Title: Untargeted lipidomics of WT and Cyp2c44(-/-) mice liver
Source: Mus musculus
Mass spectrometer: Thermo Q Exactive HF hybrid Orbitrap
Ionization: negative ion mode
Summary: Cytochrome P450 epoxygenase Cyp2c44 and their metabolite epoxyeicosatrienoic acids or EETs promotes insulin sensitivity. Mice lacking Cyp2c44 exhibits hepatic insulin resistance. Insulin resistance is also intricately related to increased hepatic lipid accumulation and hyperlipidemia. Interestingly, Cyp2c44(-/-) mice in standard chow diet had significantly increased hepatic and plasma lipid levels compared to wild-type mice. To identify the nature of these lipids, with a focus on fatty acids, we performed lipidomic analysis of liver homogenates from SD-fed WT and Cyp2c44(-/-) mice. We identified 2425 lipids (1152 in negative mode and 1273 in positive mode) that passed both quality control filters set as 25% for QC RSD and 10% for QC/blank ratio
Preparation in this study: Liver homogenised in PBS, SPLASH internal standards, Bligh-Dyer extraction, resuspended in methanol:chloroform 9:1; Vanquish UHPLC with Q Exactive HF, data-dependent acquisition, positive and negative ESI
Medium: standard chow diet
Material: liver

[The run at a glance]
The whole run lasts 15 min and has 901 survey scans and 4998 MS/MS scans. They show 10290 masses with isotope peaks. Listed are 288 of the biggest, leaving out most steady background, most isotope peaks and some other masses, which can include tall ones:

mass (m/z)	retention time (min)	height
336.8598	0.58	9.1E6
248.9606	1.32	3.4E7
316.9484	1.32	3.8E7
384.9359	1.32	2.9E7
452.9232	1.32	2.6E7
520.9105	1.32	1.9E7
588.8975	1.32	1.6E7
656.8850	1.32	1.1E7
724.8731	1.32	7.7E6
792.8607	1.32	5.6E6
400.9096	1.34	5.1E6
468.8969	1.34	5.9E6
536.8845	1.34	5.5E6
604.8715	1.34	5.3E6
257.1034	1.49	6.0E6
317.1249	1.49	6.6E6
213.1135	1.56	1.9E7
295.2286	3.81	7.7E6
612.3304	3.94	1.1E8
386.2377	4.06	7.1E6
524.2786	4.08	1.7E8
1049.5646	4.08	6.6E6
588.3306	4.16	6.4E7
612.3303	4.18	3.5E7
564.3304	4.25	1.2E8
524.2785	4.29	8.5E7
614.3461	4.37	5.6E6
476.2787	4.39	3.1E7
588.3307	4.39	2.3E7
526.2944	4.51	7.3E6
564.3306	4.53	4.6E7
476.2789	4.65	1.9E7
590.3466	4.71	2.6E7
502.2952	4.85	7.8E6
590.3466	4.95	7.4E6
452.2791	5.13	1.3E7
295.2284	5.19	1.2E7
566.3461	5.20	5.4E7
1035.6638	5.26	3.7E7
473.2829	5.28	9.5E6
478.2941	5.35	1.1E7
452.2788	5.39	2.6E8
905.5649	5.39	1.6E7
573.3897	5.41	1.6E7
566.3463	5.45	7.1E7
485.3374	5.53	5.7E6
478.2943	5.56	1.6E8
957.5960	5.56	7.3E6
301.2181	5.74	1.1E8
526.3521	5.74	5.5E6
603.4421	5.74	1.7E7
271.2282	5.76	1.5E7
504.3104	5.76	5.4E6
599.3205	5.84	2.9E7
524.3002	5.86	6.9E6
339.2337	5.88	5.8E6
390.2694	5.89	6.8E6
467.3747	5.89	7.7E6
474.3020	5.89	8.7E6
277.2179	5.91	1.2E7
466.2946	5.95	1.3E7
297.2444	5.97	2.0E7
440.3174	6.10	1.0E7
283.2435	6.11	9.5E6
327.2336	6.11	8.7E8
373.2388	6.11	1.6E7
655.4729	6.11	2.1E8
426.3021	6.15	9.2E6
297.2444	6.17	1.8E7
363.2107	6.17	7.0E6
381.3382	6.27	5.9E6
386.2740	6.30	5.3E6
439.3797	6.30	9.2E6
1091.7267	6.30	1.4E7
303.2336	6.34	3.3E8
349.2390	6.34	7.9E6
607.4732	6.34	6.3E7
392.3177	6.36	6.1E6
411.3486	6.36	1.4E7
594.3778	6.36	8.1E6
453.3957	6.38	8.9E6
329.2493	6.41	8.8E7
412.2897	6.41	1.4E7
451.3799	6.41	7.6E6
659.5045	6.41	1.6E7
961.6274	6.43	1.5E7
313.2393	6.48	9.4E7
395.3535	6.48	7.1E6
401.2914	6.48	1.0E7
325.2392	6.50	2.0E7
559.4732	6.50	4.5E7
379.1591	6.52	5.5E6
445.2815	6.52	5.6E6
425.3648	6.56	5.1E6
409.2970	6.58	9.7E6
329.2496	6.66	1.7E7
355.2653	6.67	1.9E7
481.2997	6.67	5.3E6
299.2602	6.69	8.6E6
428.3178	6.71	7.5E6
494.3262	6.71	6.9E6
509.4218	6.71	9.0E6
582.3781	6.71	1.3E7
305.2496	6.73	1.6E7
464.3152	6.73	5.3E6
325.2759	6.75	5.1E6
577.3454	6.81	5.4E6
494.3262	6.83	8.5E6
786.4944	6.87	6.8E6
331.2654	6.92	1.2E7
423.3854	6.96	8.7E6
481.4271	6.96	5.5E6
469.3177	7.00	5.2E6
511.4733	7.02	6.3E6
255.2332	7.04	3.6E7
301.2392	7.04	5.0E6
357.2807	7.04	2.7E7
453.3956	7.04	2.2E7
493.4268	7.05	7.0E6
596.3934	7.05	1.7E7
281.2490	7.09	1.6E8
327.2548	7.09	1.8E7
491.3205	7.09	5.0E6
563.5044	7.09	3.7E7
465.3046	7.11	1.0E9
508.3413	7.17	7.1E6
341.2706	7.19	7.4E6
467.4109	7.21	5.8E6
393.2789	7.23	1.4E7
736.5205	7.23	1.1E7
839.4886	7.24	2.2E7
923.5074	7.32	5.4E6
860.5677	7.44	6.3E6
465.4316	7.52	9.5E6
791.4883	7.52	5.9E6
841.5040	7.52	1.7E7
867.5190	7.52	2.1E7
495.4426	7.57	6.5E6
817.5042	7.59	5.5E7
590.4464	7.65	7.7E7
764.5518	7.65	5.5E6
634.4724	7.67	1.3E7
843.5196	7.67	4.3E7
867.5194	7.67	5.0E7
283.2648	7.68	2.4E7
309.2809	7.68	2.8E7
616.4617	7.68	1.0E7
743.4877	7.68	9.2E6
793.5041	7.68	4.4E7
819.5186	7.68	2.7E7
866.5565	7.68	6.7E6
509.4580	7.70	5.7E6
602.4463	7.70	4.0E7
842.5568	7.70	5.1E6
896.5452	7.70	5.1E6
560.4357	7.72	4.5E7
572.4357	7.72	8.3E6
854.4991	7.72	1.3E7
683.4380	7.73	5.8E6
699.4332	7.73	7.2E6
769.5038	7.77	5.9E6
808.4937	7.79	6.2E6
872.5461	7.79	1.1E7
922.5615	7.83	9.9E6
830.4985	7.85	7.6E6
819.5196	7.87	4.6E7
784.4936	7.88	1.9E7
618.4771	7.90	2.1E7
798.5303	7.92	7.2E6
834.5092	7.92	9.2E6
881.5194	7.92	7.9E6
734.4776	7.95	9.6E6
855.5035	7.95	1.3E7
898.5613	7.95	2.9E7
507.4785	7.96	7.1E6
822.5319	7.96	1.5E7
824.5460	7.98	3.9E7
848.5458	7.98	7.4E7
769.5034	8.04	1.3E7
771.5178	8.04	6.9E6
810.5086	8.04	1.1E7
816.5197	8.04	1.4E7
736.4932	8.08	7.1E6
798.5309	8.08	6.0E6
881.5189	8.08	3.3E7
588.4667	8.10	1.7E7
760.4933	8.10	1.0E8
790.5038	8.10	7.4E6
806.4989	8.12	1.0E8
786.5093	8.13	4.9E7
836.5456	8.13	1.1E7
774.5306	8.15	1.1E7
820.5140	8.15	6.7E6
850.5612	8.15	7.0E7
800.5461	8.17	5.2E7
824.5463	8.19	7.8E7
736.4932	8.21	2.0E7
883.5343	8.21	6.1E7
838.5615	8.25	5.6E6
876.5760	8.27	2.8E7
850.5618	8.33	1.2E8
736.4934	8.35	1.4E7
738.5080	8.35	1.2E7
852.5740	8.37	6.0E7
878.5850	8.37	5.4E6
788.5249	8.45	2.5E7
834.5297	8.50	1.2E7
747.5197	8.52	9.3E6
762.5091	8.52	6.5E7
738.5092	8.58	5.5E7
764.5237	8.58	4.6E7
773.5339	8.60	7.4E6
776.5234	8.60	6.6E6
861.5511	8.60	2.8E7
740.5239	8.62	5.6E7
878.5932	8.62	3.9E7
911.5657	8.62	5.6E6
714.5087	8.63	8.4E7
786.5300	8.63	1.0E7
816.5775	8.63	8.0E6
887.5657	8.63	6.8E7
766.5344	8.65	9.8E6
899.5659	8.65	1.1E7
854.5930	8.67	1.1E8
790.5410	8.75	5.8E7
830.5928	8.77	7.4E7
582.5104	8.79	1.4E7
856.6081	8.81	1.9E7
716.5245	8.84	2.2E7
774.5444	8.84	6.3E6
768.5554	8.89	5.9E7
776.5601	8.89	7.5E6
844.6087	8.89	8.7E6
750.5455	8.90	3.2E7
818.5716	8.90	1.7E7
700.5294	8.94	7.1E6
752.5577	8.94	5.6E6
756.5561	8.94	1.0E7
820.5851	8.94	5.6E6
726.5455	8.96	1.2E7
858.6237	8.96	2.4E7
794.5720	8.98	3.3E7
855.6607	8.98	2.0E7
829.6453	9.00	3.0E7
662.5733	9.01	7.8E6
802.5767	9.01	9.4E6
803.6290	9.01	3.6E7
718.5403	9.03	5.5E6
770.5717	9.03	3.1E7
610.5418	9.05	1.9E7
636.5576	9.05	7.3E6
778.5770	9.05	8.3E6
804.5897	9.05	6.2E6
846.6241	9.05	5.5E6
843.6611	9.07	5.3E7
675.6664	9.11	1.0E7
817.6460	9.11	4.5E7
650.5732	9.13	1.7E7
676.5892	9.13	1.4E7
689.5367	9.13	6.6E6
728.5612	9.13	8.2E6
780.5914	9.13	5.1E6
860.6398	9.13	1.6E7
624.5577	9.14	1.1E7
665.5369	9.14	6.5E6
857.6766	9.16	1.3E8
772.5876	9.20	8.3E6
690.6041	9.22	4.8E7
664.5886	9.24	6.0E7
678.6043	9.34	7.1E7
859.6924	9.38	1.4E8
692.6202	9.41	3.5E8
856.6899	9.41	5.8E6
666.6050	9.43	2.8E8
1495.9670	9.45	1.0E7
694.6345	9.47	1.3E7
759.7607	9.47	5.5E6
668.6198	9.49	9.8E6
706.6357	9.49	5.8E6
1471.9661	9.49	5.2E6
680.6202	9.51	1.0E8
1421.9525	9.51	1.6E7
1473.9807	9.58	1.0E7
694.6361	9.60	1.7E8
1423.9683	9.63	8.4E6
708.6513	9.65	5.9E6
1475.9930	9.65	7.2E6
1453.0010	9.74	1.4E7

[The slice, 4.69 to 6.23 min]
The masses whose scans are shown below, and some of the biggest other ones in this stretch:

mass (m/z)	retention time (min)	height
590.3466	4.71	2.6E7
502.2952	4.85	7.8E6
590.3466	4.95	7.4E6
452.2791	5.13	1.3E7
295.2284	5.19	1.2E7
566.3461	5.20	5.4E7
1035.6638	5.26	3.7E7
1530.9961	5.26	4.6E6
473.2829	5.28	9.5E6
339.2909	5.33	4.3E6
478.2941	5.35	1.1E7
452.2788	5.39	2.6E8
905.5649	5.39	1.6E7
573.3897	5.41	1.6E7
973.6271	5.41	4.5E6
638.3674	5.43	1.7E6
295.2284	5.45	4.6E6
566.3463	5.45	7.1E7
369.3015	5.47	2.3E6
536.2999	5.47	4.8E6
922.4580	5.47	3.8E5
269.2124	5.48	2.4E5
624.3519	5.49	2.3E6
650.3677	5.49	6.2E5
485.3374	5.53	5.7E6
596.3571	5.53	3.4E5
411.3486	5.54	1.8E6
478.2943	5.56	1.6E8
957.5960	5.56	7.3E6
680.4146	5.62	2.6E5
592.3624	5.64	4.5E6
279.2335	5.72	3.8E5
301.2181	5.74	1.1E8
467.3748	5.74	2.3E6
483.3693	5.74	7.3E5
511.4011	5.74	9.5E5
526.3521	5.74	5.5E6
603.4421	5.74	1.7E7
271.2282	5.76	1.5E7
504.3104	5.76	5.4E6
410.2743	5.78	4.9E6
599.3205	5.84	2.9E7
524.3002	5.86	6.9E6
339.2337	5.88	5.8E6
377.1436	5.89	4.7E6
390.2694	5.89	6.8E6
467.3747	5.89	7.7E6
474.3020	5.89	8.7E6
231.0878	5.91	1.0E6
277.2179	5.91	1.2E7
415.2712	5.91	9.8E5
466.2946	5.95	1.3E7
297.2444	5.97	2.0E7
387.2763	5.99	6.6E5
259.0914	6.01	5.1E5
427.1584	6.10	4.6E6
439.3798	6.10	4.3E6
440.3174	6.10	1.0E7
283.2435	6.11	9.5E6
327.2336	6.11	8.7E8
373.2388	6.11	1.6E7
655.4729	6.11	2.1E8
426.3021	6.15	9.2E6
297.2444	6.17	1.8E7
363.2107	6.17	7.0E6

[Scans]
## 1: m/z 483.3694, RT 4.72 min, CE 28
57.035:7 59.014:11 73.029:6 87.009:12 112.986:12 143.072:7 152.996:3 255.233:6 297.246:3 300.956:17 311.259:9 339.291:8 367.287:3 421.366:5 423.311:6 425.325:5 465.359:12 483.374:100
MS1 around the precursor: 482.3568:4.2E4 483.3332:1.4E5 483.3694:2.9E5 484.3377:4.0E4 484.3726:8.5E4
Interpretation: Precursor loses H2O to 465.359. By mass alone: 143.072 C7H11O3-, 87.009 C3H3O3-, 59.014 C2H3O2-, 57.035 C3H5O-.

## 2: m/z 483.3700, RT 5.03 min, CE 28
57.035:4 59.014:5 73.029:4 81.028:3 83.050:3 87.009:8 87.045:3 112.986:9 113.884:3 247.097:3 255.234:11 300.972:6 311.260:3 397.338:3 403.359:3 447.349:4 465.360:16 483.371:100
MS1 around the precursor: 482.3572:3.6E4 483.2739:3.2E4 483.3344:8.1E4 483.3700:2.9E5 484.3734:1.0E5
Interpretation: Tentative composition C28H51O6-. Confidence 0.79.
Annotated peaks:
- 57.035 C3H5O-
- 59.014 C2H3O2-
- 73.029 C3H5O2-
- 83.050 C5H7O-
- 87.009 C3H3O3-
- 87.045 C4H7O2-
- 255.234 C16H31O2-
- 311.260 C19H35O3-
- 403.359 C27H47O2- loss of CH4O4
- 447.349 C28H47O4- loss of 2 H2O
- 465.360 C28H49O5- loss of H2O
- 483.371 precursor

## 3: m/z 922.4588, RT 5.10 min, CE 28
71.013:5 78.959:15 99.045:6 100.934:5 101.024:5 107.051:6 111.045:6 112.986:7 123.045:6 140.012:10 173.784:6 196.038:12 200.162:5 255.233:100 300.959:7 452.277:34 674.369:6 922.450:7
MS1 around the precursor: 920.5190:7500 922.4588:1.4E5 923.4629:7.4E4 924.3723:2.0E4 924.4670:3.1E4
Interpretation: By mass alone: 111.045 C6H7O2-, 107.051 C7H7O-, 99.045 C5H7O2-.

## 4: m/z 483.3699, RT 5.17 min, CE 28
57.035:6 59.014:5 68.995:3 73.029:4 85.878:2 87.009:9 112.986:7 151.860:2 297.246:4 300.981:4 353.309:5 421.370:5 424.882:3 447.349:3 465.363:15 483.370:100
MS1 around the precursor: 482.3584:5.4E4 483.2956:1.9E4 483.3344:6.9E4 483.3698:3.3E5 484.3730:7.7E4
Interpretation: Tentative composition C28H51O6-. A better scan would help confirm this.

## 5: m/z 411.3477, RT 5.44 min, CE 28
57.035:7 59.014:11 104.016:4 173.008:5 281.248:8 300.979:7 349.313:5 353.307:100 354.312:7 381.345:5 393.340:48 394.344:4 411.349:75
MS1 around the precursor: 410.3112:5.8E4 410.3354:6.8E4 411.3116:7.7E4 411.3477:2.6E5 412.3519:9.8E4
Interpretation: The ion is C25H47O4-. A better scan would help confirm this. Confidence 0.97.
Annotated peaks:
- 57.035 C3H5O-
- 59.014 C2H3O2-
- 349.313 C23H41O2- loss of C2H6O2
- 353.307 C22H41O3- loss of C3H6O
- 411.349 precursor

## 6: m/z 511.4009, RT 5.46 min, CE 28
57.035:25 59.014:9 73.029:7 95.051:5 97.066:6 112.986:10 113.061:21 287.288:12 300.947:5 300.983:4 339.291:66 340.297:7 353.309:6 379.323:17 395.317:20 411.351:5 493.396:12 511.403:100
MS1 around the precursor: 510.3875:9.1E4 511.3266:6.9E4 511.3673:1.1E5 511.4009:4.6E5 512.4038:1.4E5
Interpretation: Ion C30H55O6-, likely [M-H]- of C30H56O6; structure open. Confidence 0.86.
Annotated peaks:
- 57.035 C3H5O-
- 59.014 C2H3O2-
- 73.029 C3H5O2-
- 95.051 C6H7O-
- 97.066 C6H9O-
- 113.061 C6H9O2-
- 339.291 C21H39O3-
- 379.323 C24H43O3-
- 395.317 C24H43O4-
- 511.403 precursor

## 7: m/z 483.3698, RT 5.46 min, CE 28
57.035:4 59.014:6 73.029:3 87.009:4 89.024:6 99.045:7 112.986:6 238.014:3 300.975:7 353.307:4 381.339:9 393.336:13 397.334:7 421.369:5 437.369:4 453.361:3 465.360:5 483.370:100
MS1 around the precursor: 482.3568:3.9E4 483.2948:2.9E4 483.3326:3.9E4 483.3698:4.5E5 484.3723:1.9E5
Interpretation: Tentative composition C28H51O6-. A better scan would help confirm this. Confidence 0.78.
Annotated peaks:
- 57.035 C3H5O-
- 59.014 C2H3O2-
- 73.029 C3H5O2-
- 87.009 C3H3O3-
- 89.024 C3H5O3-
- 99.045 C5H7O2-
- 353.307 C22H41O3-
- 381.339 C24H45O3-
- 397.334 C24H45O4- loss of C4H6O2
- 421.369 C27H49O3- loss of CH2O3
- 453.361 C27H49O5- loss of CH2O
- 465.360 C28H49O5- loss of H2O
- 483.370 precursor

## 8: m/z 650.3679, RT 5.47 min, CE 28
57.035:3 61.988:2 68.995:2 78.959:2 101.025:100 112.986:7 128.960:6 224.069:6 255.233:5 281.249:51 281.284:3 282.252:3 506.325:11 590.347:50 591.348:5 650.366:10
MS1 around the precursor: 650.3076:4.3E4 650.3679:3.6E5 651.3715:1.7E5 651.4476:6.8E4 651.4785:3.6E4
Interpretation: Tentatively the lipid PC 22:2;O (C30H56NO9P, [M+HCOO]-). Confidence 0.69.
Annotated peaks:
- 101.025 C4H5O3-
- 224.069 C7H15NO5P-
- 255.233 C16H31O2-
- 281.249 C18H33O2-
- 506.325 C25H49NO7P-
- 590.347 C29H53NO9P- loss of C2H4O2
- 650.366 precursor

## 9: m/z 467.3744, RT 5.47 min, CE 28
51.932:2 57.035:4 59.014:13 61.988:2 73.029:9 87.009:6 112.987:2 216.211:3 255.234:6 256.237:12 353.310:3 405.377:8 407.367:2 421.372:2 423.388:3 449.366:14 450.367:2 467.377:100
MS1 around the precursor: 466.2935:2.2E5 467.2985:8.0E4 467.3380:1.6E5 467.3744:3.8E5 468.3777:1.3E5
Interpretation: Tentative composition C28H51O5-.

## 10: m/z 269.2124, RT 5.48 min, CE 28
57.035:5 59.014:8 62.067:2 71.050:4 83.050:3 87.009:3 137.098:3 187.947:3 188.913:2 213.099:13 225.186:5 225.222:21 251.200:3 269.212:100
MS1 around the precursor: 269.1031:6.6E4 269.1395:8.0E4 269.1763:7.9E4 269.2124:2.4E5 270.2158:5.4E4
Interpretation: The ion is C16H29O3-.

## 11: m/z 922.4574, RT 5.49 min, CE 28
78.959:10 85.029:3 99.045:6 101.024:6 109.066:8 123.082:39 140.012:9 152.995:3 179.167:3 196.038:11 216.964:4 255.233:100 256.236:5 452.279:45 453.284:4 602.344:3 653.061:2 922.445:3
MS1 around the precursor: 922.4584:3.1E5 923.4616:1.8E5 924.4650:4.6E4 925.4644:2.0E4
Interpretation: By mass alone: 123.082 C8H11O-, 109.066 C7H9O-, 101.024 C4H5O3-, 99.045 C5H7O2-.

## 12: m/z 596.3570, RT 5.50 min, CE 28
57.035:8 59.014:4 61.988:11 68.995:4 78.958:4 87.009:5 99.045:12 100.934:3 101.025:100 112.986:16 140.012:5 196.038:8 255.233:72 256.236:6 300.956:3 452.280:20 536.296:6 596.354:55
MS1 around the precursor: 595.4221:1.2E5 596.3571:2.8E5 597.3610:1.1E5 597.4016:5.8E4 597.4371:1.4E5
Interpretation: Ranked ion formulas (unconfirmed): C30H50N3O9- 0.16. By mass alone: 101.025 C4H5O3-, 99.045 C5H7O2-, 57.035 C3H5O-.

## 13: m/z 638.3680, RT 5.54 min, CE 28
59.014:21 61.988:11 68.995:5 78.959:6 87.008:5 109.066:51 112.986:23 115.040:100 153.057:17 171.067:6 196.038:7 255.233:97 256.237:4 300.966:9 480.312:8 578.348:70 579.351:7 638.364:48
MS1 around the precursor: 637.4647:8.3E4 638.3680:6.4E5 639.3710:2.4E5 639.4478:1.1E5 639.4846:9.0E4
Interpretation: Tentative composition C30H57NO11P-. Confidence 0.82. Likely class: Glycerophospholipids.
Annotated peaks:
- 59.014 C2H3O2-
- 78.959 O3P-
- 87.008 C3H3O3-
- 109.066 C7H9O-
- 115.040 C5H7O3-
- 171.067 C8H11O4-
- 196.038 C5H11NO5P-
- 255.233 C16H31O2-
- 480.312 C23H47NO7P-
- 578.348 C28H53NO9P- loss of C2H4O2
- 638.364 precursor

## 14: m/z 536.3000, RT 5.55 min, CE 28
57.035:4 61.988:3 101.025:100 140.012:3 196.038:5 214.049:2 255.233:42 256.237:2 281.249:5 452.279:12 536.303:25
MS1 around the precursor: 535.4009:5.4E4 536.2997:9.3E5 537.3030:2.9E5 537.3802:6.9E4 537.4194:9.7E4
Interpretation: Likely the lipid PE 20:1;O (C25H48NO9P, [M-H]-). Confidence 0.78.
Annotated peaks:
- 57.035 C3H5O-
- 101.025 C4H5O3-
- 196.038 C5H11NO5P-
- 255.233 C16H31O2-
- 281.249 C18H33O2-
- 452.279 C21H43NO7P- loss of C4H4O2
- 536.303 precursor

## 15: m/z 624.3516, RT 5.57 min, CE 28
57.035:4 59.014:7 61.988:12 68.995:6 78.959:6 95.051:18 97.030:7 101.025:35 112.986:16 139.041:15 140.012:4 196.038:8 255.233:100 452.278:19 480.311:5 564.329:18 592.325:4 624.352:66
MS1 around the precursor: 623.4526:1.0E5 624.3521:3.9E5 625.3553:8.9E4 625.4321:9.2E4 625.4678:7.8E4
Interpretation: The ion is C29H55NO11P-. Confidence 0.93. Likely class: Glycerophospholipids. A better scan would help confirm this.
Annotated peaks:
- 57.035 C3H5O-
- 59.014 C2H3O2-
- 78.959 O3P-
- 95.051 C6H7O-
- 97.030 C5H5O2-
- 101.025 C4H5O3-
- 139.041 C7H7O3-
- 140.012 C2H7NO4P-
- 196.038 C5H11NO5P-
- 255.233 C16H31O2-
- 452.278 C21H43NO7P-
- 480.311 C23H47NO7P-
- 592.325 C28H51NO10P- loss of CH4O
- 624.352 precursor

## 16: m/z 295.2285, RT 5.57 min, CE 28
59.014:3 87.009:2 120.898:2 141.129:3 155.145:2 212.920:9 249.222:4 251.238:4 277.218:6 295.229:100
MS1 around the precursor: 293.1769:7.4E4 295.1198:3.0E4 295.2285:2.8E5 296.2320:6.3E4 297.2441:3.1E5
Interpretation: The ion is C18H31O3-. Confidence 1.00. Likely class: Fatty Acyls.
Annotated peaks:
- 59.014 C2H3O2-
- 87.009 C3H3O3-
- 141.129 C9H17O-
- 155.145 C10H19O-
- 249.222 C17H29O- loss of CH2O2
- 251.238 C17H31O- loss of CO2
- 277.218 C18H29O2- loss of H2O
- 295.229 precursor

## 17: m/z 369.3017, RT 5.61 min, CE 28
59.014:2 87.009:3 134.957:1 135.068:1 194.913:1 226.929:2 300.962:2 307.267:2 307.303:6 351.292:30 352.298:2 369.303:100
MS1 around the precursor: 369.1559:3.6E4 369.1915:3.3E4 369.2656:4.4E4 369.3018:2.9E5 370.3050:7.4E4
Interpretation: The ion is C22H41O4-. Confidence 0.98. Likely class: Fatty Acyls. A better scan would help confirm this.
Annotated peaks:
- 59.014 C2H3O2-
- 87.009 C3H3O3-
- 351.292 C22H39O3- loss of H2O
- 369.303 precursor

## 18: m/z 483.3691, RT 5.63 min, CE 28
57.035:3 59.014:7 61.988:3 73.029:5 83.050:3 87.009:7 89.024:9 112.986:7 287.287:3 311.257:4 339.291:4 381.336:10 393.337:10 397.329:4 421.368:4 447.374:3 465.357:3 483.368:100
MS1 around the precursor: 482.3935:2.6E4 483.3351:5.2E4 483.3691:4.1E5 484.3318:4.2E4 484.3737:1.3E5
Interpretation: Tentative composition C28H51O6-. A better scan would help confirm this. Confidence 0.78.
Annotated peaks:
- 57.035 C3H5O-
- 59.014 C2H3O2-
- 73.029 C3H5O2-
- 83.050 C5H7O-
- 87.009 C3H3O3-
- 89.024 C3H5O3-
- 339.291 C21H39O3-
- 393.337 C25H45O3- loss of C3H6O3
- 483.368 precursor

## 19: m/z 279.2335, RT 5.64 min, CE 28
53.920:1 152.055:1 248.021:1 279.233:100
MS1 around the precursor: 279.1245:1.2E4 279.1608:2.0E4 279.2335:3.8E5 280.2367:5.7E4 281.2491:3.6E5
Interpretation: Tentative composition C18H31O2-.

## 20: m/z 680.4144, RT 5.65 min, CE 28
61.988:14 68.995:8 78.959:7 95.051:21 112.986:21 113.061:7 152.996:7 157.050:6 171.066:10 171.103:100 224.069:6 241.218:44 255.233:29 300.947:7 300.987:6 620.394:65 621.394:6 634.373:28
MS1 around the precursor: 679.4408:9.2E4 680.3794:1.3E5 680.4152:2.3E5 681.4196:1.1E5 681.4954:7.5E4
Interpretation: Tentative composition C33H63NO11P-. This ion alone may not settle the call. Confidence 0.71.
Annotated peaks:
- 78.959 O3P-
- 95.051 C6H7O-
- 113.061 C6H9O2-
- 152.996 C3H6O5P-
- 157.050 C7H9O4-
- 171.066 C8H11O4-
- 171.103 C9H15O3-
- 224.069 C7H15NO5P-
- 241.218 C15H29O2-
- 255.233 C16H31O2-
- 620.394 C31H59NO9P- loss of C2H4O2
- 634.373 C31H57NO10P- loss of C2H6O

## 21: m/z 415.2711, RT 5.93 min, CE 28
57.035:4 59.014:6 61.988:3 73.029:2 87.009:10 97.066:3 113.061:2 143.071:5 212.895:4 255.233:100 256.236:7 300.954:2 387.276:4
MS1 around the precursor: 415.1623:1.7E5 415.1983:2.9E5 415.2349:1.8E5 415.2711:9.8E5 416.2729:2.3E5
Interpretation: Tentative composition C22H39O7-. Confidence 0.58.
Annotated peaks:
- 57.035 C3H5O-
- 59.014 C2H3O2-
- 87.009 C3H3O3-
- 143.071 C7H11O3-
- 255.233 C16H31O2-

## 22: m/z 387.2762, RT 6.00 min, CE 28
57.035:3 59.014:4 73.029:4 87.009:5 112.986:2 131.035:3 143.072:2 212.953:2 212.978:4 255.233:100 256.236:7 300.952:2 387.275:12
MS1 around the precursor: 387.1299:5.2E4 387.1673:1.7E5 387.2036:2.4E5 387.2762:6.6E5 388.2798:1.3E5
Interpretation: Tentative composition C21H39O6-. Confidence 0.89.
Annotated peaks:
- 59.014 C2H3O2-
- 87.009 C3H3O3-
- 255.233 C16H31O2-
- 387.275 precursor

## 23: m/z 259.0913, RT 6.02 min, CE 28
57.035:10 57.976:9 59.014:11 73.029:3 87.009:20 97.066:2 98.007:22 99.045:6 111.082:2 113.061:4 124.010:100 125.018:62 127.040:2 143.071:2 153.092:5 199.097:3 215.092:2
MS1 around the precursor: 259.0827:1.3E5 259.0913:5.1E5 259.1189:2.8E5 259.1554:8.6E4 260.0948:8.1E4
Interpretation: Ranked ion formulas (unconfirmed): C14H15N2OS- 0.81. If right, neutral C14H16N2OS, [M-H]-. Under C14H15N2OS-: assigned product ions: 125.018 C5H5N2S-, 98.007 C4H4NS-, 57.976 CNS-, 57.035 C3H5O-. The spectrum may be mixed.

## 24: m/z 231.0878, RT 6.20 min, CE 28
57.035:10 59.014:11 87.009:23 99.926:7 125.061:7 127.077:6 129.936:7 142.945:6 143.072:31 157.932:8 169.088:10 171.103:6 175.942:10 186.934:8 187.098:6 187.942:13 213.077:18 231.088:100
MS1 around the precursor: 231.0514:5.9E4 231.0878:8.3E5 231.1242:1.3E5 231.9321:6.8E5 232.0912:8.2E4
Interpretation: The ion is C10H15O6-. Confidence 0.99.
Annotated peaks:
- 57.035 C3H5O-
- 59.014 C2H3O2-
- 87.009 C3H3O3-
- 125.061 C7H9O2-
- 127.077 C7H11O2-
- 143.072 C7H11O3- loss of C3H4O3
- 169.088 C9H13O3- loss of CH2O3
- 187.098 C9H15O4- loss of CO2
- 213.077 C10H13O5- loss of H2O
- 231.088 precursor

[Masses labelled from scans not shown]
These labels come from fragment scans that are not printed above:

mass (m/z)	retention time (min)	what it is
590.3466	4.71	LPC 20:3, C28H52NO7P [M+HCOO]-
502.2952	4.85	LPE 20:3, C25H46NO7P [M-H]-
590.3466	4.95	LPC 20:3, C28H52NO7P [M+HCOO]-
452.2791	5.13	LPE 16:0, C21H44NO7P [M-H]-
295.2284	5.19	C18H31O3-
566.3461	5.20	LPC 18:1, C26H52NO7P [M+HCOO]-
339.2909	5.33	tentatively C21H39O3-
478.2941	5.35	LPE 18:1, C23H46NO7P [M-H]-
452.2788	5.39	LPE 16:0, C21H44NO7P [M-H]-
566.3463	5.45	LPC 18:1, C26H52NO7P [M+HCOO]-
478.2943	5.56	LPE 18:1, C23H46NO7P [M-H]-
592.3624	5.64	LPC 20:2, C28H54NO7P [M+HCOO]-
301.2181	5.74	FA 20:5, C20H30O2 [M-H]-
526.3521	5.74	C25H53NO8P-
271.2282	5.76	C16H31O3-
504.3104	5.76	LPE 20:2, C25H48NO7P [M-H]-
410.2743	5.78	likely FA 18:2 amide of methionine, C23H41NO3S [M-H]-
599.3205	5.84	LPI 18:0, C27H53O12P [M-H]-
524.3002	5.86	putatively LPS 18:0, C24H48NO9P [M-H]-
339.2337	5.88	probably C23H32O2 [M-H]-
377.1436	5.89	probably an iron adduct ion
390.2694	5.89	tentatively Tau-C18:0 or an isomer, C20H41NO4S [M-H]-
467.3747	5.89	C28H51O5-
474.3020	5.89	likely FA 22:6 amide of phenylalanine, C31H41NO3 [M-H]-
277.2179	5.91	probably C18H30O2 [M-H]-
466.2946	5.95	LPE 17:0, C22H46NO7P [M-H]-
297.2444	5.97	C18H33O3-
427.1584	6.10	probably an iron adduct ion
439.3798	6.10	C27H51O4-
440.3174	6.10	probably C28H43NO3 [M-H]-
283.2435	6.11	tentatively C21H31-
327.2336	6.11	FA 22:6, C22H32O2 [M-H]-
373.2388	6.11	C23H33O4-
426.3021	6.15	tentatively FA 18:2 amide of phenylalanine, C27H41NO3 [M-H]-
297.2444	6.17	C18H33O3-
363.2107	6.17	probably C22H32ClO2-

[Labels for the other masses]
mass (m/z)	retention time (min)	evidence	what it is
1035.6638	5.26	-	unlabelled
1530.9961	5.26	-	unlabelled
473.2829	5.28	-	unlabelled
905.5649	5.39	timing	probably [2M-H]- of the molecule that gives 452.2788 (LPE 16:0)
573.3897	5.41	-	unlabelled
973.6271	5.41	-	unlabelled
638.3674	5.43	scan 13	tentatively C30H57NO11P-
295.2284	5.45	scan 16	C18H31O3-
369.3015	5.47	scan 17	probably C22H41O4-
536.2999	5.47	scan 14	likely PE 20:1;O, C25H48NO9P [M-H]-
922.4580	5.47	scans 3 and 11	unlabelled
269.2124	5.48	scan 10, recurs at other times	probably C16H29O3- (perhaps background, or a peak's tail)
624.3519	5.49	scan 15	probably C29H55NO11P-
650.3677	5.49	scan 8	tentatively PC 22:2;O, C30H56NO9P [M+HCOO]-
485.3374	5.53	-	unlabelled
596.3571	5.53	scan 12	unlabelled
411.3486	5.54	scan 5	probably C25H47O4-
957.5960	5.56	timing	probably [2M-H]- of the molecule that gives 478.2943 (LPE 18:1)
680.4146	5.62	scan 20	tentatively C33H63NO11P-
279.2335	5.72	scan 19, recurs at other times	tentatively C18H31O2- (perhaps background, or a peak's tail)
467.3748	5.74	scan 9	tentatively C28H51O5-
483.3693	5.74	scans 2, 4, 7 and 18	tentatively C28H51O6-
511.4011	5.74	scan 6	probably C30H56O6 [M-H]-
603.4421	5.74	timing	probably [2M-H]- of the molecule that gives 301.2181 (FA 20:5)
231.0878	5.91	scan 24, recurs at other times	C10H15O6- (perhaps background, or a peak's tail)
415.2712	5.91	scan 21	tentatively C22H39O7-
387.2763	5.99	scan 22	tentatively C21H39O6-
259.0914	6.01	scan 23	unlabelled
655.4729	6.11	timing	probably [2M-H]- of the molecule that gives 327.2336 (FA 22:6)

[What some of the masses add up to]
- At 5.39 min, 2 masses probably come from one molecule, LPE 16:0 (C21H44NO7P): 452.2788 [M-H]- and 905.5649 [2M-H]-.
- At 5.56 min, 2 masses probably come from one molecule, LPE 18:1 (C23H46NO7P): 478.2943 [M-H]- and 957.5960 [2M-H]-.
- At 5.74 min, 2 masses probably come from one molecule, FA 20:5 (C20H30O2): 301.2181 [M-H]- and 603.4421 [2M-H]-.
- At 6.11 min, 2 masses probably come from one molecule, FA 22:6 (C22H32O2): 327.2336 [M-H]- and 655.4729 [2M-H]-.